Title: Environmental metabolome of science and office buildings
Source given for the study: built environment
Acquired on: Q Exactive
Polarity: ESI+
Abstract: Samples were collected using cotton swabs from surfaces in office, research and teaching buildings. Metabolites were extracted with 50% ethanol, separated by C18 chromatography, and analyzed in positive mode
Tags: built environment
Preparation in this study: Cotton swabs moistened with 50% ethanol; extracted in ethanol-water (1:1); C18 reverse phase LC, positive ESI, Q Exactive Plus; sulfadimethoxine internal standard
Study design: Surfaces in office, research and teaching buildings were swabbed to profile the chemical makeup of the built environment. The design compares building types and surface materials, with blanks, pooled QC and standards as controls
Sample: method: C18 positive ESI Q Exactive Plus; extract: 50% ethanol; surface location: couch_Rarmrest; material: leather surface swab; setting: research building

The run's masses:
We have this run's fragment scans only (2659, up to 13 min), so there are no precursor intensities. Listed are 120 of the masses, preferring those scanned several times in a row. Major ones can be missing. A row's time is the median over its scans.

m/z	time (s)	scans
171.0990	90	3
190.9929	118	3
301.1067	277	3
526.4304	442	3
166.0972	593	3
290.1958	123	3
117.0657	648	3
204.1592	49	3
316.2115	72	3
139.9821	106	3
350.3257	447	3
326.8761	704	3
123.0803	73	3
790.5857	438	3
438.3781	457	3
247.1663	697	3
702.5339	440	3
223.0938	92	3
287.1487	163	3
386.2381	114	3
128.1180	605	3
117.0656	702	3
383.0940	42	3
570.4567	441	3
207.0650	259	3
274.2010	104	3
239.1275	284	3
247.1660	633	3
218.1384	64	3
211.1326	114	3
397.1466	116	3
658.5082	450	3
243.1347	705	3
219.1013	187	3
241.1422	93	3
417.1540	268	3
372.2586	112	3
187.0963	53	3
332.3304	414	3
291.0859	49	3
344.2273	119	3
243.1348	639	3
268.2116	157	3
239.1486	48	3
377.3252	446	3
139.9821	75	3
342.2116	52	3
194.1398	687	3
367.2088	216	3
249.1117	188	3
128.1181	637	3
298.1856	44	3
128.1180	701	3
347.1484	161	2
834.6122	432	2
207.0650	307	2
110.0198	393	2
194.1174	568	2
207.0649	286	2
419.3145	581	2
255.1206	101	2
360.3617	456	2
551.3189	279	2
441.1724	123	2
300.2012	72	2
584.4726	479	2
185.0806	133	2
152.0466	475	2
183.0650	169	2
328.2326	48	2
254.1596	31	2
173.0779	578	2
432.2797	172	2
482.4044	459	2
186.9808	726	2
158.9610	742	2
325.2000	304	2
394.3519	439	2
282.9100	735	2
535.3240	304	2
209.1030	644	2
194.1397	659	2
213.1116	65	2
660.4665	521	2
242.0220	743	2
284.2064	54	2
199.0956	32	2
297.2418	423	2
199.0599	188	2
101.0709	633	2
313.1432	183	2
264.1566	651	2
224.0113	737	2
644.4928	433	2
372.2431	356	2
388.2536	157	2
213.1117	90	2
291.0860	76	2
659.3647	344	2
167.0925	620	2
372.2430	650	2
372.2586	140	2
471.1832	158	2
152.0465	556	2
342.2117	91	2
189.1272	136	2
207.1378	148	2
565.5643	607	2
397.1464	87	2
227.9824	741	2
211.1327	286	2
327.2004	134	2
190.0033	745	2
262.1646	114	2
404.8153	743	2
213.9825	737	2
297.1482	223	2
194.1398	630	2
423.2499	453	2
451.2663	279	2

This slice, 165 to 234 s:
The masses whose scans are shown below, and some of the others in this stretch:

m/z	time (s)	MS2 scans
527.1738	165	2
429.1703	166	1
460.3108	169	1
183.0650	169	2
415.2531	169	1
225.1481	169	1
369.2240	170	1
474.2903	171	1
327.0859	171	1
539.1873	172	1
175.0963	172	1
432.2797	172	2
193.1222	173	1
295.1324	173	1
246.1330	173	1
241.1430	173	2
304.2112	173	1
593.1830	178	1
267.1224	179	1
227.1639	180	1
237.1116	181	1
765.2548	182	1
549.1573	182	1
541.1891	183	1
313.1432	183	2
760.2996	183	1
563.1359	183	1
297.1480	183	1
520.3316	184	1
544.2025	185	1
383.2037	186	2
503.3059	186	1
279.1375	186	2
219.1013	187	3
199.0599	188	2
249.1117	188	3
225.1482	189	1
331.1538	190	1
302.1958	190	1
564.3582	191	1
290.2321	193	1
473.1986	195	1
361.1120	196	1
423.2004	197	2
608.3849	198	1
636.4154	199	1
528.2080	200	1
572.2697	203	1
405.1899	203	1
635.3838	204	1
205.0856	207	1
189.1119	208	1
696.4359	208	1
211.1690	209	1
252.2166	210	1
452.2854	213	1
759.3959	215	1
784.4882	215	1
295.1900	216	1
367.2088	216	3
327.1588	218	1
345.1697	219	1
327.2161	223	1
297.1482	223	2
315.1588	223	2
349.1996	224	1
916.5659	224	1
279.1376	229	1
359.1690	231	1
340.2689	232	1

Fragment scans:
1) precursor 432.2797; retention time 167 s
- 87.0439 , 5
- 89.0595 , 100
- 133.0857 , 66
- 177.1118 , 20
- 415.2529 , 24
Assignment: [M+NH4]+ of C18H38O10, probably Nonaethylene glycol, OCCOCCOCCOCCOCCOCCOCCOCCOCCO.
Assigned peaks:
- 87.0439: C4H7O2+
- 89.0595: C4H9O2+ (piece *CCOCCO)
- 133.0857: C6H13O3+ (piece *CCOCCOCCO)
- 177.1118: C8H17O4+ (piece *CCOCCOCCOCCO)
- 415.2529: C18H39O10+ (NH3 lost)
Possible structures for C18H38O10 [M+NH4]+ (probability):
- Nonaethylene glycol, OCCOCCOCCOCCOCCOCCOCCOCCOCCO, p=0.88
- not listed, p=0.12

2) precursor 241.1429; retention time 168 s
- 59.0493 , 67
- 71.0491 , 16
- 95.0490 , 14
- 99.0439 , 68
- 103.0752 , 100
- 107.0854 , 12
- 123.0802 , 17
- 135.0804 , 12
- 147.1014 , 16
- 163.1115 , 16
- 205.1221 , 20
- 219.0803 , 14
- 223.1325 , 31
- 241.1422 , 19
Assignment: Ion C13H21O4+, likely [M+H]+ of C13H20O4; structure open.
Assigned peaks:
- 59.0493: C3H7O+
- 71.0491: C4H7O+
- 95.0490: C6H7O+
- 99.0439: C5H7O2+
- 103.0752: C5H11O2+
- 107.0854: C8H11+
- 123.0802: C8H11O+
- 135.0804: C9H11O+
- 147.1014: C7H15O3+ (C6H6O lost)
- 163.1115: C11H15O+ (C2H6O3 lost)
- 205.1221: C13H17O2+ (2 H2O lost)
- 223.1325: C13H19O3+ (H2O lost)
- 241.1422: C13H21O4+ (precursor)

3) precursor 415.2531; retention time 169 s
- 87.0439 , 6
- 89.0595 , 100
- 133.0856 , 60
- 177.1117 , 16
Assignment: Comes out with scan 1, and together they fit one molecule, C18H38O10, as [M+NH4]+ there and [M+H]+ here. Level 3: C18H38O10 | [M+H]+ | Nonaethylene glycol or isomer | OCCOCCOCCOCCOCCOCCOCCOCCOCCO.
Assigned peaks:
- 87.0439: C4H7O2+
- 89.0595: C4H9O2+
- 133.0856: C6H13O3+
- 177.1117: C8H17O4+

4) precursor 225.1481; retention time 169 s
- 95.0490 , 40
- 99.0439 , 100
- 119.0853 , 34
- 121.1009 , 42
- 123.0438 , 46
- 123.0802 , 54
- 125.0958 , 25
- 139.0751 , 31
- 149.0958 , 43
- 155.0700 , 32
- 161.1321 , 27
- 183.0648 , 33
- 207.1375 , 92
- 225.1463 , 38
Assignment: Ion formula C13H21O3+; adduct and structure open.
Assigned peaks:
- 95.0490: C6H7O+
- 99.0439: C5H7O2+
- 119.0853: C9H11+
- 121.1009: C9H13+
- 123.0438: C7H7O2+
- 123.0802: C8H11O+
- 125.0958: C8H13O+
- 139.0751: C8H11O2+ (C5H10O lost)
- 149.0958: C10H13O+ (C3H8O2 lost)
- 155.0700: C8H11O3+ (C5H10 lost)
- 161.1321: C12H17+ (CH2O2 + H2O lost)
- 207.1375: C13H19O2+ (H2O lost)
- 225.1463: C13H21O3+ (precursor)

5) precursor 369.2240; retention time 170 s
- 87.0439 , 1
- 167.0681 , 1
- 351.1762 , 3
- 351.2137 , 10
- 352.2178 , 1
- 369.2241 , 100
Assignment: Ion C18H34NaO6+, likely [M+Na]+ of C18H34O6; structure open.
Assigned peaks:
- 87.0439: C4H7O2+
- 167.0681: C7H12NaO3+
- 351.2137: C18H32NaO5+ (H2O lost)
- 369.2241: C18H34NaO6+ (precursor)
Possible structures for C18H34O6 [M+Na]+ (probability):
- Phloionic acid, O=C(O)CCCCCCCC(O)C(O)CCCCCCCC(=O)O, p=0.14
- 13-(2,3-dihydroxycyclopentyl)-6,7-dihydroxytridecanoic acid, O=C(O)CCCCC(O)C(O)CCCCCCC1CCC(O)C1O, p=0.03
- not listed, p=0.83

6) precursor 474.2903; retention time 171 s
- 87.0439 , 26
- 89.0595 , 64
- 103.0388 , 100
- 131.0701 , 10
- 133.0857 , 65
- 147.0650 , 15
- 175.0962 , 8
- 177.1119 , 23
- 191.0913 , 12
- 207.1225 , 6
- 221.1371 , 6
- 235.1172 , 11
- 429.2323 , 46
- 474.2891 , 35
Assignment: Ion C20H44NO11+, likely [M+NH4]+ of C20H40O11; structure open.
Assigned peaks:
- 87.0439: C4H7O2+
- 89.0595: C4H9O2+
- 103.0388: C4H7O3+
- 131.0701: C6H11O3+
- 133.0857: C6H13O3+
- 147.0650: C6H11O4+
- 175.0962: C8H15O4+
- 177.1119: C8H17O4+
- 191.0913: C8H15O5+
- 207.1225: C9H19O5+
- 221.1371: C10H21O5+
- 235.1172: C10H19O6+
- 429.2323: C18H37O11+ (C2H7N lost)
- 474.2891: C20H44NO11+ (precursor)
Possible structures for C20H40O11 [M+NH4]+ (probability):
- CCOC(=O)COCCOCCOCCOCCOCCOCCOCCOCCO (in silico), p=0.19
- not listed, p=0.81

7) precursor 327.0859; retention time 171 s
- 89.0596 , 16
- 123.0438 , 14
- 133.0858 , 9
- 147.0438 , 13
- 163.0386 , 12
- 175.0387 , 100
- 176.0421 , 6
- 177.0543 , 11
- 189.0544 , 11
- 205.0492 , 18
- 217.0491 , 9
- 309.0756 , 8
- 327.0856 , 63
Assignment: Ion formula C18H15O6+; adduct and structure open.
Assigned peaks:
- 123.0438: C7H7O2+
- 147.0438: C9H7O2+
- 163.0386: C9H7O3+
- 175.0387: C10H7O3+
- 177.0543: C10H9O3+
- 189.0544: C11H9O3+
- 205.0492: C11H9O4+
- 217.0491: C12H9O4+
- 309.0756: C18H13O5+ (H2O lost)
- 327.0856: C18H15O6+ (precursor)

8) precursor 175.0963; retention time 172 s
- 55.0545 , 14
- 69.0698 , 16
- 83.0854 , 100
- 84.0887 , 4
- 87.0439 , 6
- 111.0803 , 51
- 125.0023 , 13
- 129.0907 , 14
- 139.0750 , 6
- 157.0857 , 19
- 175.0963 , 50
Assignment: Ion formula C8H15O4+; adduct and structure open.
Assigned peaks:
- 55.0545: C4H7+
- 69.0698: C5H9+
- 83.0854: C6H11+ (C2H4O4 lost)
- 87.0439: C4H7O2+ (C4H8O2 lost)
- 111.0803: C7H11O+ (CH2O2 + H2O lost)
- 129.0907: C7H13O2+ (CH2O2 lost)
- 139.0750: C8H11O2+ (2 H2O lost)
- 157.0857: C8H13O3+ (H2O lost)
- 175.0963: C8H15O4+ (precursor)

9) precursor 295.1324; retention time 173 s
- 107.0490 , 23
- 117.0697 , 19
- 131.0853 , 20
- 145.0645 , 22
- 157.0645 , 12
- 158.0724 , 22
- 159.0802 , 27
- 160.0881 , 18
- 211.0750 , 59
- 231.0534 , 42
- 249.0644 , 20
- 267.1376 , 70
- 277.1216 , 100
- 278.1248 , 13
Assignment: Ion formula C19H19O3+; adduct and structure open.
Assigned peaks:
- 107.0490: C7H7O+
- 117.0697: C9H9+
- 131.0853: C10H11+
- 145.0645: C10H9O+
- 157.0645: C11H9O+
- 158.0724: C11H10O+•
- 159.0802: C11H11O+
- 160.0881: C11H12O+•
- 211.0750: C14H11O2+ (C5H8O lost)
- 267.1376: C18H19O2+ (CO lost)
- 277.1216: C19H17O2+ (H2O lost)

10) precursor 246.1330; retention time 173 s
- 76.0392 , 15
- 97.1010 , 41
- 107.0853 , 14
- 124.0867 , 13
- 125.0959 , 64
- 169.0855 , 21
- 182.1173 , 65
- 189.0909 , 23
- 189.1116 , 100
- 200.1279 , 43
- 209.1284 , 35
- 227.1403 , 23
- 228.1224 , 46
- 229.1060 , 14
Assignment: Ion formula C11H20NO5+; adduct and structure open. Class: Carboxylic acids and derivatives.
Assigned peaks:
- 76.0392: C2H6NO2+
- 97.1010: C7H13+
- 107.0853: C8H11+
- 125.0959: C8H13O+
- 169.0855: C9H13O3+ (C2H7NO2 lost)
- 182.1173: C10H16NO2+ (CH2O2 + H2O lost)
- 189.1116: C9H17O4+ (C2H3NO lost)
- 200.1279: C10H18NO3+ (CH2O2 lost)
- 228.1224: C11H18NO4+ (H2O lost)
- 229.1060: C11H17O5+ (NH3 lost)

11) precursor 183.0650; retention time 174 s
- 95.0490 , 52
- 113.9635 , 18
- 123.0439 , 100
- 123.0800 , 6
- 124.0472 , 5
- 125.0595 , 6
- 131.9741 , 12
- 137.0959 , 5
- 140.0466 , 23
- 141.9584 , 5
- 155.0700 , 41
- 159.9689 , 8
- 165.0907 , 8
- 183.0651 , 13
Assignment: Ion C9H11O4+, likely [M+H]+ of C9H10O4; structure open.
Assigned peaks:
- 95.0490: C6H7O+ (C3H4O3 lost)
- 123.0439: C7H7O2+ (C2H4O2 lost)
- 125.0595: C7H9O2+ (C2H2O2 lost)
- 140.0466: C7H8O3+•
- 155.0700: C8H11O3+ (CO lost)
- 183.0651: C9H11O4+ (precursor)
Possible structures for C9H10O4 [M+H]+ (probability):
- Syringaldehyde, COc1cc(C=O)cc(OC)c1O, p=0.28
- 5-hydroxy-2,4-dimethoxybenzaldehyde, COc1cc(OC)c(C=O)cc1O, p=0.03
- 4-hydroxy-2,5-dimethoxybenzaldehyde, COc1cc(C=O)c(OC)cc1O, p=0.03
- not listed, p=0.66

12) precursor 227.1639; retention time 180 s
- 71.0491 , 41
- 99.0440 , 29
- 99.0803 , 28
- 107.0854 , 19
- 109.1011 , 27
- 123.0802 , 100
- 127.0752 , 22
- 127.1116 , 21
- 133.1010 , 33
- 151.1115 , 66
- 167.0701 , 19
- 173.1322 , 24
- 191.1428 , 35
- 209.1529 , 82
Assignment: Ion C13H23O3+, likely [M+H]+ of C13H22O3; structure open.
Assigned peaks:
- 71.0491: C4H7O+
- 99.0440: C5H7O2+
- 99.0803: C6H11O+
- 107.0854: C8H11+
- 109.1011: C8H13+
- 123.0802: C8H11O+
- 127.0752: C7H11O2+
- 127.1116: C8H15O+
- 133.1010: C10H13+
- 151.1115: C10H15O+ (C3H8O2 lost)
- 173.1322: C13H17+ (3 H2O lost)
- 191.1428: C13H19O+ (2 H2O lost)
- 209.1529: C13H21O2+ (H2O lost)

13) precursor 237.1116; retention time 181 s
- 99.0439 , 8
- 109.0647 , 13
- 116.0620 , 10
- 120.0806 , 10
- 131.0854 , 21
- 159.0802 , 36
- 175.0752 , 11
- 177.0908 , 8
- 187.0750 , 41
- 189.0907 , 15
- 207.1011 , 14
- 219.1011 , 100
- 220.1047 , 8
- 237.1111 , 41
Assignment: Ion C13H17O4+, likely [M+H]+ of C13H16O4; structure open.
Assigned peaks:
- 99.0439: C5H7O2+
- 109.0647: C7H9O+
- 131.0854: C10H11+
- 159.0802: C11H11O+ (C2H6O3 lost)
- 175.0752: C11H11O2+ (C2H6O2 lost)
- 177.0908: C11H13O2+ (C2H4O2 lost)
- 187.0750: C12H11O2+
- 189.0907: C12H13O2+ (CH4O2 lost)
- 207.1011: C12H15O3+ (CH2O lost)
- 219.1011: C13H15O3+ (H2O lost)
- 237.1111: C13H17O4+ (precursor)

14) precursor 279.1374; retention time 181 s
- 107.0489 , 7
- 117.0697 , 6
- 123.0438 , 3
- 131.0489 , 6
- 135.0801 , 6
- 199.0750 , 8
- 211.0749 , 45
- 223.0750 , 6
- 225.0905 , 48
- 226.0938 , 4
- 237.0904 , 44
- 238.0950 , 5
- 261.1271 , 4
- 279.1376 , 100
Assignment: Ion formula C19H19O2+; adduct and structure open.
Assigned peaks:
- 107.0489: C7H7O+
- 117.0697: C9H9+
- 123.0438: C7H7O2+
- 131.0489: C9H7O+
- 135.0801: C9H11O+
- 199.0750: C13H11O2+ (C6H8 lost)
- 211.0749: C14H11O2+ (C5H8 lost)
- 223.0750: C15H11O2+ (C4H8 lost)
- 225.0905: C15H13O2+ (C4H6 lost)
- 237.0904: C16H13O2+ (C3H6 lost)
- 261.1271: C19H17O+ (H2O lost)
- 279.1376: C19H19O2+ (precursor)

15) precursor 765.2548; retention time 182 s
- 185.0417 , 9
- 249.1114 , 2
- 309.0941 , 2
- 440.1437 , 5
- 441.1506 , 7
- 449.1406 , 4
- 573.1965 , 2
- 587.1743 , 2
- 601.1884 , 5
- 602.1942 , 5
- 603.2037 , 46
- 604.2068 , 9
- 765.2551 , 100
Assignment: Putatively Eleutheroside E (C34H46O18, [M+Na]+): COc1cc(C2OCC3C(c4cc(OC)c(OC5OC(CO)C(O)C(O)C5O)c(OC)c4)OCC23)cc(OC)c1OC1OC(CO)C(O)C(O)C1O Stereochemistry is not determined.
Assigned peaks:
- 185.0417: C6H10NaO5+
- 309.0941: C13H18NaO7+
- 440.1437: C22H25NaO8+•
- 441.1506: C22H26NaO8+
- 449.1406: C20H26NaO10+
- 573.1965: C29H33O12+
- 587.1743: C27H32NaO13+
- 601.1884: C28H34NaO13+
- 602.1942: C28H35NaO13+•
- 603.2037: C28H36NaO13+
- 765.2551: C34H46NaO18+ (precursor)

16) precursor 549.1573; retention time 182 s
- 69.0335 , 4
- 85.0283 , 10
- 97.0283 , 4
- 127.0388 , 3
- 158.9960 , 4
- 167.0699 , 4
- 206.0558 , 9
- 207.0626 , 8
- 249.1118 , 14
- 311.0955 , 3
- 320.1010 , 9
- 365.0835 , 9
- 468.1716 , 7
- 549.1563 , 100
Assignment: Ion C24H30NaO13+, likely [M+Na]+ of C24H30O13; structure open.
Assigned peaks:
- 69.0335: C4H5O+
- 85.0283: C4H5O2+
- 97.0283: C5H5O2+
- 127.0388: C6H7O3+
- 167.0699: C9H11O3+
- 207.0626: C9H12NaO4+
- 249.1118: C14H17O4+
- 311.0955: C9H20NaO10+
- 320.1010: C18H17NaO4+•
- 365.0835: C15H18NaO9+
- 549.1563: C24H30NaO13+ (precursor)
Possible structures for C24H30O13 [M+Na]+ (probability):
- COc1cc(C(=O)OCC2OC(Oc3c(OC)cc(CO)cc3OC)C(O)C(O)C2O)cc(OC)c1O (in silico), p=0.18
- not listed, p=0.82

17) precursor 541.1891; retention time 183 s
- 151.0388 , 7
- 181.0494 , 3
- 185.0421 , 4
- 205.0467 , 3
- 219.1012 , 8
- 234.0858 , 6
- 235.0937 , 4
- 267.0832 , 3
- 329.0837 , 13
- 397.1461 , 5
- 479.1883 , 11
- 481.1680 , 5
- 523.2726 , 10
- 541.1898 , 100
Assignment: Ion C23H34NaO13+, likely [M+Na]+ of C23H34O13; structure open.
Assigned peaks:
- 151.0388: C8H7O3+
- 181.0494: C9H9O4+
- 185.0421: C6H10NaO5+
- 205.0467: C9H10NaO4+
- 219.1012: C13H15O3+
- 234.0858: C11H15NaO4+•
- 235.0937: C11H16NaO4+
- 267.0832: C11H16NaO6+
- 329.0837: C12H18NaO9+
- 397.1461: C17H26NaO9+
- 479.1883: C22H32NaO10+ (CH2O3 lost)
- 481.1680: C21H30NaO11+ (C2H4O2 lost)
- 541.1898: C23H34NaO13+ (precursor)

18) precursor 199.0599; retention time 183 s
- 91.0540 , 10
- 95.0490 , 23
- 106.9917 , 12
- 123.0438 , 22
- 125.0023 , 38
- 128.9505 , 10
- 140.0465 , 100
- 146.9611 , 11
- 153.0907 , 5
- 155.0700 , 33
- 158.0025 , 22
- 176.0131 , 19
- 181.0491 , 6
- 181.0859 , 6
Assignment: Ion C9H11O5+, likely [M+H]+ of C9H10O5; structure open. Class: Benzene and substituted derivatives.
Assigned peaks:
- 91.0540: C7H7+
- 95.0490: C6H7O+
- 123.0438: C7H7O2+ (C2H4O3 lost)
- 140.0465: C7H8O3+•
- 155.0700: C8H11O3+ (CO2 lost)
- 181.0491: C9H9O4+ (H2O lost)

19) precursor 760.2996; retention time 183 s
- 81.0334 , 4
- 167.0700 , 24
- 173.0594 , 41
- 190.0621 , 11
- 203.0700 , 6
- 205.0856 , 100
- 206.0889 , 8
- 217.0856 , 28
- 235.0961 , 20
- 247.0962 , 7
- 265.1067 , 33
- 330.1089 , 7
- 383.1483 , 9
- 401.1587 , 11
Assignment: Appears at about the same time as scan 15, and the two masses fit one molecule, C34H46O18, as [M+Na]+ there and [M+NH4]+ here. Level 2: Eleutheroside E | C34H46O18 | [M+NH4]+ | COc1cc(C2OCC3C(c4cc(OC)c(OC5OC(CO)C(O)C(O)C5O)c(OC)c4)OCC23)cc(OC)c1OC1OC(CO)C(O)C(O)C1O Regioisomers cannot be ruled out by MS2.
Assigned peaks:
- 81.0334: C5H5O+
- 167.0700: C9H11O3+
- 173.0594: C11H9O2+
- 190.0621: C11H10O3+•
- 203.0700: C12H11O3+
- 205.0856: C12H13O3+
- 217.0856: C13H13O3+
- 235.0961: C13H15O4+
- 247.0962: C14H15O4+
- 265.1067: C14H17O5+
- 383.1483: C22H23O6+
- 401.1587: C22H25O7+

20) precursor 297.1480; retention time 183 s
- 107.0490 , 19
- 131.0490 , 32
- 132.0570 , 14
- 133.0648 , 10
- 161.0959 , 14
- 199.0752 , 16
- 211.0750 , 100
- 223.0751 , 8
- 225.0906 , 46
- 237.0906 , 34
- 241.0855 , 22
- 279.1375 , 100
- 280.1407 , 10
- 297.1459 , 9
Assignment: Ion formula C19H21O3+; adduct and structure open.
Assigned peaks:
- 107.0490: C7H7O+
- 131.0490: C9H7O+
- 132.0570: C9H8O+•
- 133.0648: C9H9O+
- 161.0959: C11H13O+
- 199.0752: C13H11O2+ (C6H10O lost)
- 211.0750: C14H11O2+ (C5H10O lost)
- 223.0751: C15H11O2+ (C4H10O lost)
- 225.0906: C15H13O2+ (C4H8O lost)
- 237.0906: C16H13O2+ (C3H8O lost)
- 241.0855: C15H13O3+ (C4H8 lost)
- 279.1375: C19H19O2+ (H2O lost)
- 297.1459: C19H21O3+ (precursor)

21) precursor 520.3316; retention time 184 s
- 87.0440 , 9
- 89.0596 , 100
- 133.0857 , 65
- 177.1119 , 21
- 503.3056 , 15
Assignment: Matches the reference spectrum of undecaethylene glycol. Formula C22H46O12, ion [M+NH4]+, structure OCCOCCOCCOCCOCCOCCOCCOCCOCCOCCOCCO.
Assigned peaks:
- 87.0440: C4H7O2+
- 89.0596: C4H9O2+ (piece *CCOCCO)
- 133.0857: C6H13O3+ (piece *CCOCCOCCO)
- 177.1119: C8H17O4+ (piece *CCOCCOCCOCCO)
- 503.3056: C22H47O12+ (NH3 lost)

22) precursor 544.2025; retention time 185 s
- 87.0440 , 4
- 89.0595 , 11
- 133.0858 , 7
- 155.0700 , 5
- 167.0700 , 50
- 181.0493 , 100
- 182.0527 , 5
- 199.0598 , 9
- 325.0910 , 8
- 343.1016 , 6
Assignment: Appears at about the same time as scan 16, and together they fit one molecule, C24H30O13, as [M+Na]+ there and [M+NH4]+ here. So this ion is probably C24H34NO13+.
Assigned peaks:
- 87.0440: C4H7O2+
- 89.0595: C4H9O2+
- 133.0858: C6H13O3+
- 155.0700: C8H11O3+
- 167.0700: C9H11O3+
- 181.0493: C9H9O4+
- 199.0598: C9H11O5+
- 325.0910: C15H17O8+
- 343.1016: C15H19O9+
Possible structures for C24H30O13 [M+NH4]+ (probability):
- COc1cc(C(=O)OCC2OC(Oc3c(OC)cc(CO)cc3OC)C(O)C(O)C2O)cc(OC)c1O (in silico), p=0.18
- COc1cc(COC2OC(COC(=O)c3cc(OC)c(O)c(OC)c3)C(O)C(O)C2O)cc(OC)c1O (in silico), p=0.03
- not listed, p=0.79

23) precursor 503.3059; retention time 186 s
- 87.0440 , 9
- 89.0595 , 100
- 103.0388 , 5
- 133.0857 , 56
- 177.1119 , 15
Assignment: Appears at about the same time as scan 21, and the two masses fit one molecule, C22H46O12, as [M+NH4]+ there and [M+H]+ here. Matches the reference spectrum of undecaethylene glycol. Formula C22H46O12, ion [M+H]+, structure OCCOCCOCCOCCOCCOCCOCCOCCOCCOCCOCCO. Isomers are not excluded.
Assigned peaks:
- 87.0440: C4H7O2+
- 89.0595: C4H9O2+ (piece *CCOCCO)
- 133.0857: C6H13O3+ (piece *CCOCCOCCO)
- 177.1119: C8H17O4+ (piece *CCOCCOCCOCCO)

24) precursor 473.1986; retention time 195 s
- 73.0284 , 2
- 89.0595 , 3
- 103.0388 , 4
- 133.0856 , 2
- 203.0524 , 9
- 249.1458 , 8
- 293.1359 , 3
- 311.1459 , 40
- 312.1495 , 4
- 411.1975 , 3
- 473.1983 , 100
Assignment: Ion C20H34NaO11+, likely [M+Na]+ of C20H34O11; structure open.
Assigned peaks:
- 73.0284: C3H5O2+
- 89.0595: C4H9O2+
- 103.0388: C4H7O3+
- 133.0856: C6H13O3+
- 203.0524: C6H12NaO6+
- 249.1458: C13H22NaO3+
- 293.1359: C14H22NaO5+
- 311.1459: C14H24NaO6+
- 411.1975: C19H32NaO8+ (CH2O3 lost)
- 473.1983: C20H34NaO11+ (precursor)
Possible structures for C20H34O11 [M+Na]+ (probability):
- CC(CC=CCC(C)C(CC(=O)O)OC1OC(CO)C(O)C(O)C1O)C(O)CC(=O)O, p=0.10
- not listed, p=0.90

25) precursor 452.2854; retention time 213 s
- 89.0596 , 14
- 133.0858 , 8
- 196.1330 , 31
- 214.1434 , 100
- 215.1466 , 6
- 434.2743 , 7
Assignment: Ranked ion formulas (unconfirmed): C21H42NO9+, score 0.86; C22H46NO4S2+, score 0.10. Assuming C21H42NO9+: peaks explained: 434.2743 C21H40NO8+, 214.1434 C11H20NO3+, 196.1330 C11H18NO2+, 133.0858 C6H13O3+, 89.0596 C4H9O2+.

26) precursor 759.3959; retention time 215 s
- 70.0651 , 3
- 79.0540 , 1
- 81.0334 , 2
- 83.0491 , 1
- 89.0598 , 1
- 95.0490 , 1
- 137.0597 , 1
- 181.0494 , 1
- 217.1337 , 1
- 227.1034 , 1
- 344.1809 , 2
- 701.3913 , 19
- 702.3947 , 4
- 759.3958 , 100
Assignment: Low-mass fragments fit 137.0597 C8H9O2+, 81.0334 C5H5O+, 70.0651 C4H8N+. Commonly read as 70.0651 (proline immonium), though other structures fit.

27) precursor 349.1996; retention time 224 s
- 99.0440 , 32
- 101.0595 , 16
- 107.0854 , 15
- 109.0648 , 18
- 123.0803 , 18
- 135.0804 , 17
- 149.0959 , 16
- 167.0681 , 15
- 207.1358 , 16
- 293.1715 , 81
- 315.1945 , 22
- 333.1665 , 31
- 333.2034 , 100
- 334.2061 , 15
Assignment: Low-mass fragments fit 149.0959 C10H13O+, 135.0804 C9H11O+, 123.0803 C8H11O+, 109.0648 C7H9O+, 107.0854 C8H11+, 101.0595 C5H9O2+, 99.0440 C5H7O2+.

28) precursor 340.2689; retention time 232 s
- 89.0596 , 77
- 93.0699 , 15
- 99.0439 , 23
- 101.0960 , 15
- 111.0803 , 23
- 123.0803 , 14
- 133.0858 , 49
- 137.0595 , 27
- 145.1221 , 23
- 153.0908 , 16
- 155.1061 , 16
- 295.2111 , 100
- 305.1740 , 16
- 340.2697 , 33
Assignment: Ion C16H38NO6+, likely [M+NH4]+ of C16H34O6; structure open.
Assigned peaks:
- 89.0596: C4H9O2+
- 93.0699: C7H9+
- 99.0439: C5H7O2+
- 101.0960: C6H13O+
- 111.0803: C7H11O+
- 123.0803: C8H11O+
- 133.0858: C6H13O3+
- 137.0595: C8H9O2+
- 145.1221: C8H17O2+
- 153.0908: C9H13O2+
- 155.1061: C9H15O2+
- 295.2111: C14H31O6+ (C2H7N lost)
- 340.2697: C16H38NO6+ (precursor)

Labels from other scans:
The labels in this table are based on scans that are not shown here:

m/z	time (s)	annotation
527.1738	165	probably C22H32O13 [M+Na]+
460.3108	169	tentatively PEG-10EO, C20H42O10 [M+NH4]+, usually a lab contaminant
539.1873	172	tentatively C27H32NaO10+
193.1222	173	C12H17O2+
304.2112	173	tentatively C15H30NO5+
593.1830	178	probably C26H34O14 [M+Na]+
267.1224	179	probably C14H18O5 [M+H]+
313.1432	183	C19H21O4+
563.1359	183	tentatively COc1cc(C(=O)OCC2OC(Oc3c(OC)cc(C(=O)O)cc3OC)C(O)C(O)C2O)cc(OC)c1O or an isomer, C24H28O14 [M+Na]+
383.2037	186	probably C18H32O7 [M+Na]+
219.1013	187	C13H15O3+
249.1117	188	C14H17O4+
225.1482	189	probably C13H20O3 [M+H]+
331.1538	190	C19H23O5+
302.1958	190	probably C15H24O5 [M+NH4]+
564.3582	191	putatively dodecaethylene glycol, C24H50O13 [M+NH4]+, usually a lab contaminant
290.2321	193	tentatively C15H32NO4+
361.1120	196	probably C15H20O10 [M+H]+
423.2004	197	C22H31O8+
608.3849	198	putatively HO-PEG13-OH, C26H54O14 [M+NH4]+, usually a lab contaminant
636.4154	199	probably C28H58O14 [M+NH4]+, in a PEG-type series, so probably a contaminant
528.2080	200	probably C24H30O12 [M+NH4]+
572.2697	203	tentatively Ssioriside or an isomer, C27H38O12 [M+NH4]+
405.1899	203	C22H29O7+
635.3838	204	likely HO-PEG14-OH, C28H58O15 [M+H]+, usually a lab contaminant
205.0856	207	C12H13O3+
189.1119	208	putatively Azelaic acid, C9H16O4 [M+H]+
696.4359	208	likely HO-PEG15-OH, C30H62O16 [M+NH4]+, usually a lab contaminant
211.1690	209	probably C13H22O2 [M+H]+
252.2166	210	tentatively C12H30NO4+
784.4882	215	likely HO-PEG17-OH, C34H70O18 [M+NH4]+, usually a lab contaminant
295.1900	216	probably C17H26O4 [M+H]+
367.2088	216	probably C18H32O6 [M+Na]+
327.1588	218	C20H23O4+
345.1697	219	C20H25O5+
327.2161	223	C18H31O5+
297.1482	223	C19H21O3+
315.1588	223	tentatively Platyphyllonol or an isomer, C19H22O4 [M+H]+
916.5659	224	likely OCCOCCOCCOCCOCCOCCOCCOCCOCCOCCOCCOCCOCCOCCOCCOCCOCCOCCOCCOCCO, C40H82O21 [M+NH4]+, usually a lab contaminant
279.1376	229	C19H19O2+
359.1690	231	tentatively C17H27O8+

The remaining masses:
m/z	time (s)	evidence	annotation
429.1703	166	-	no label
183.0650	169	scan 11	probably C9H10O4 [M+H]+
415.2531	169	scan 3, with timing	probably [M+H]+ of the molecule that gives 432.2797 (likely Nonaethylene glycol), usually a lab contaminant
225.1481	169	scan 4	C13H21O3+
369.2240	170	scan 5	probably C18H34O6 [M+Na]+
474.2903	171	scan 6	probably C20H40O11 [M+NH4]+
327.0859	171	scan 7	C18H15O6+
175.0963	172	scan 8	C8H15O4+
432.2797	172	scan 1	likely Nonaethylene glycol, C18H38O10 [M+NH4]+, usually a lab contaminant
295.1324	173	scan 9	C19H19O3+
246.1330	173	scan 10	C11H20NO5+
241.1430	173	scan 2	probably C13H20O4 [M+H]+
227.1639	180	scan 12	probably C13H22O3 [M+H]+
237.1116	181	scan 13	probably C13H16O4 [M+H]+
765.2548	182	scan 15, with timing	probably [M+Na]+ of the molecule that gives 760.2996 (putatively Eleutheroside E or an isomer)
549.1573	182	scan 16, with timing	probably [M+Na]+ of the molecule that gives 544.2025 (C24H30O13)
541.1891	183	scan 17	probably C23H34O13 [M+Na]+
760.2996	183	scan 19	putatively Eleutheroside E or an isomer, C34H46O18 [M+NH4]+
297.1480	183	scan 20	C19H21O3+
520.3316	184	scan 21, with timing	probably [M+NH4]+ of the molecule that gives 503.3059 (putatively undecaethylene glycol), usually a lab contaminant
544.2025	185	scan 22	probably C24H30O13 [M+NH4]+
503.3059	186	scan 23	putatively undecaethylene glycol, C22H46O12 [M+H]+, usually a lab contaminant
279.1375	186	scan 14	C19H19O2+
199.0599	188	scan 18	probably C9H10O5 [M+H]+
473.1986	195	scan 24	probably C20H34O11 [M+Na]+
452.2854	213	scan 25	no label
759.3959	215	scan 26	no label
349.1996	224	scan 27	no label
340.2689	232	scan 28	probably C16H34O6 [M+NH4]+

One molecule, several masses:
- At 172 s, 2 masses probably come from one molecule, likely Nonaethylene glycol (C18H38O10), usually a lab contaminant: 432.2797 [M+NH4]+ and 415.2531 [M+H]+.
- At 183 s, 2 masses probably come from one molecule, putatively Eleutheroside E or an isomer (C34H46O18): 760.2996 [M+NH4]+ and 765.2548 [M+Na]+.
- At 185 s, 2 masses probably come from one molecule, C24H30O13: 544.2025 [M+NH4]+ and 549.1573 [M+Na]+.
- At 186 s, 2 masses probably come from one molecule, putatively undecaethylene glycol (C22H46O12), usually a lab contaminant: 503.3059 [M+H]+ and 520.3316 [M+NH4]+.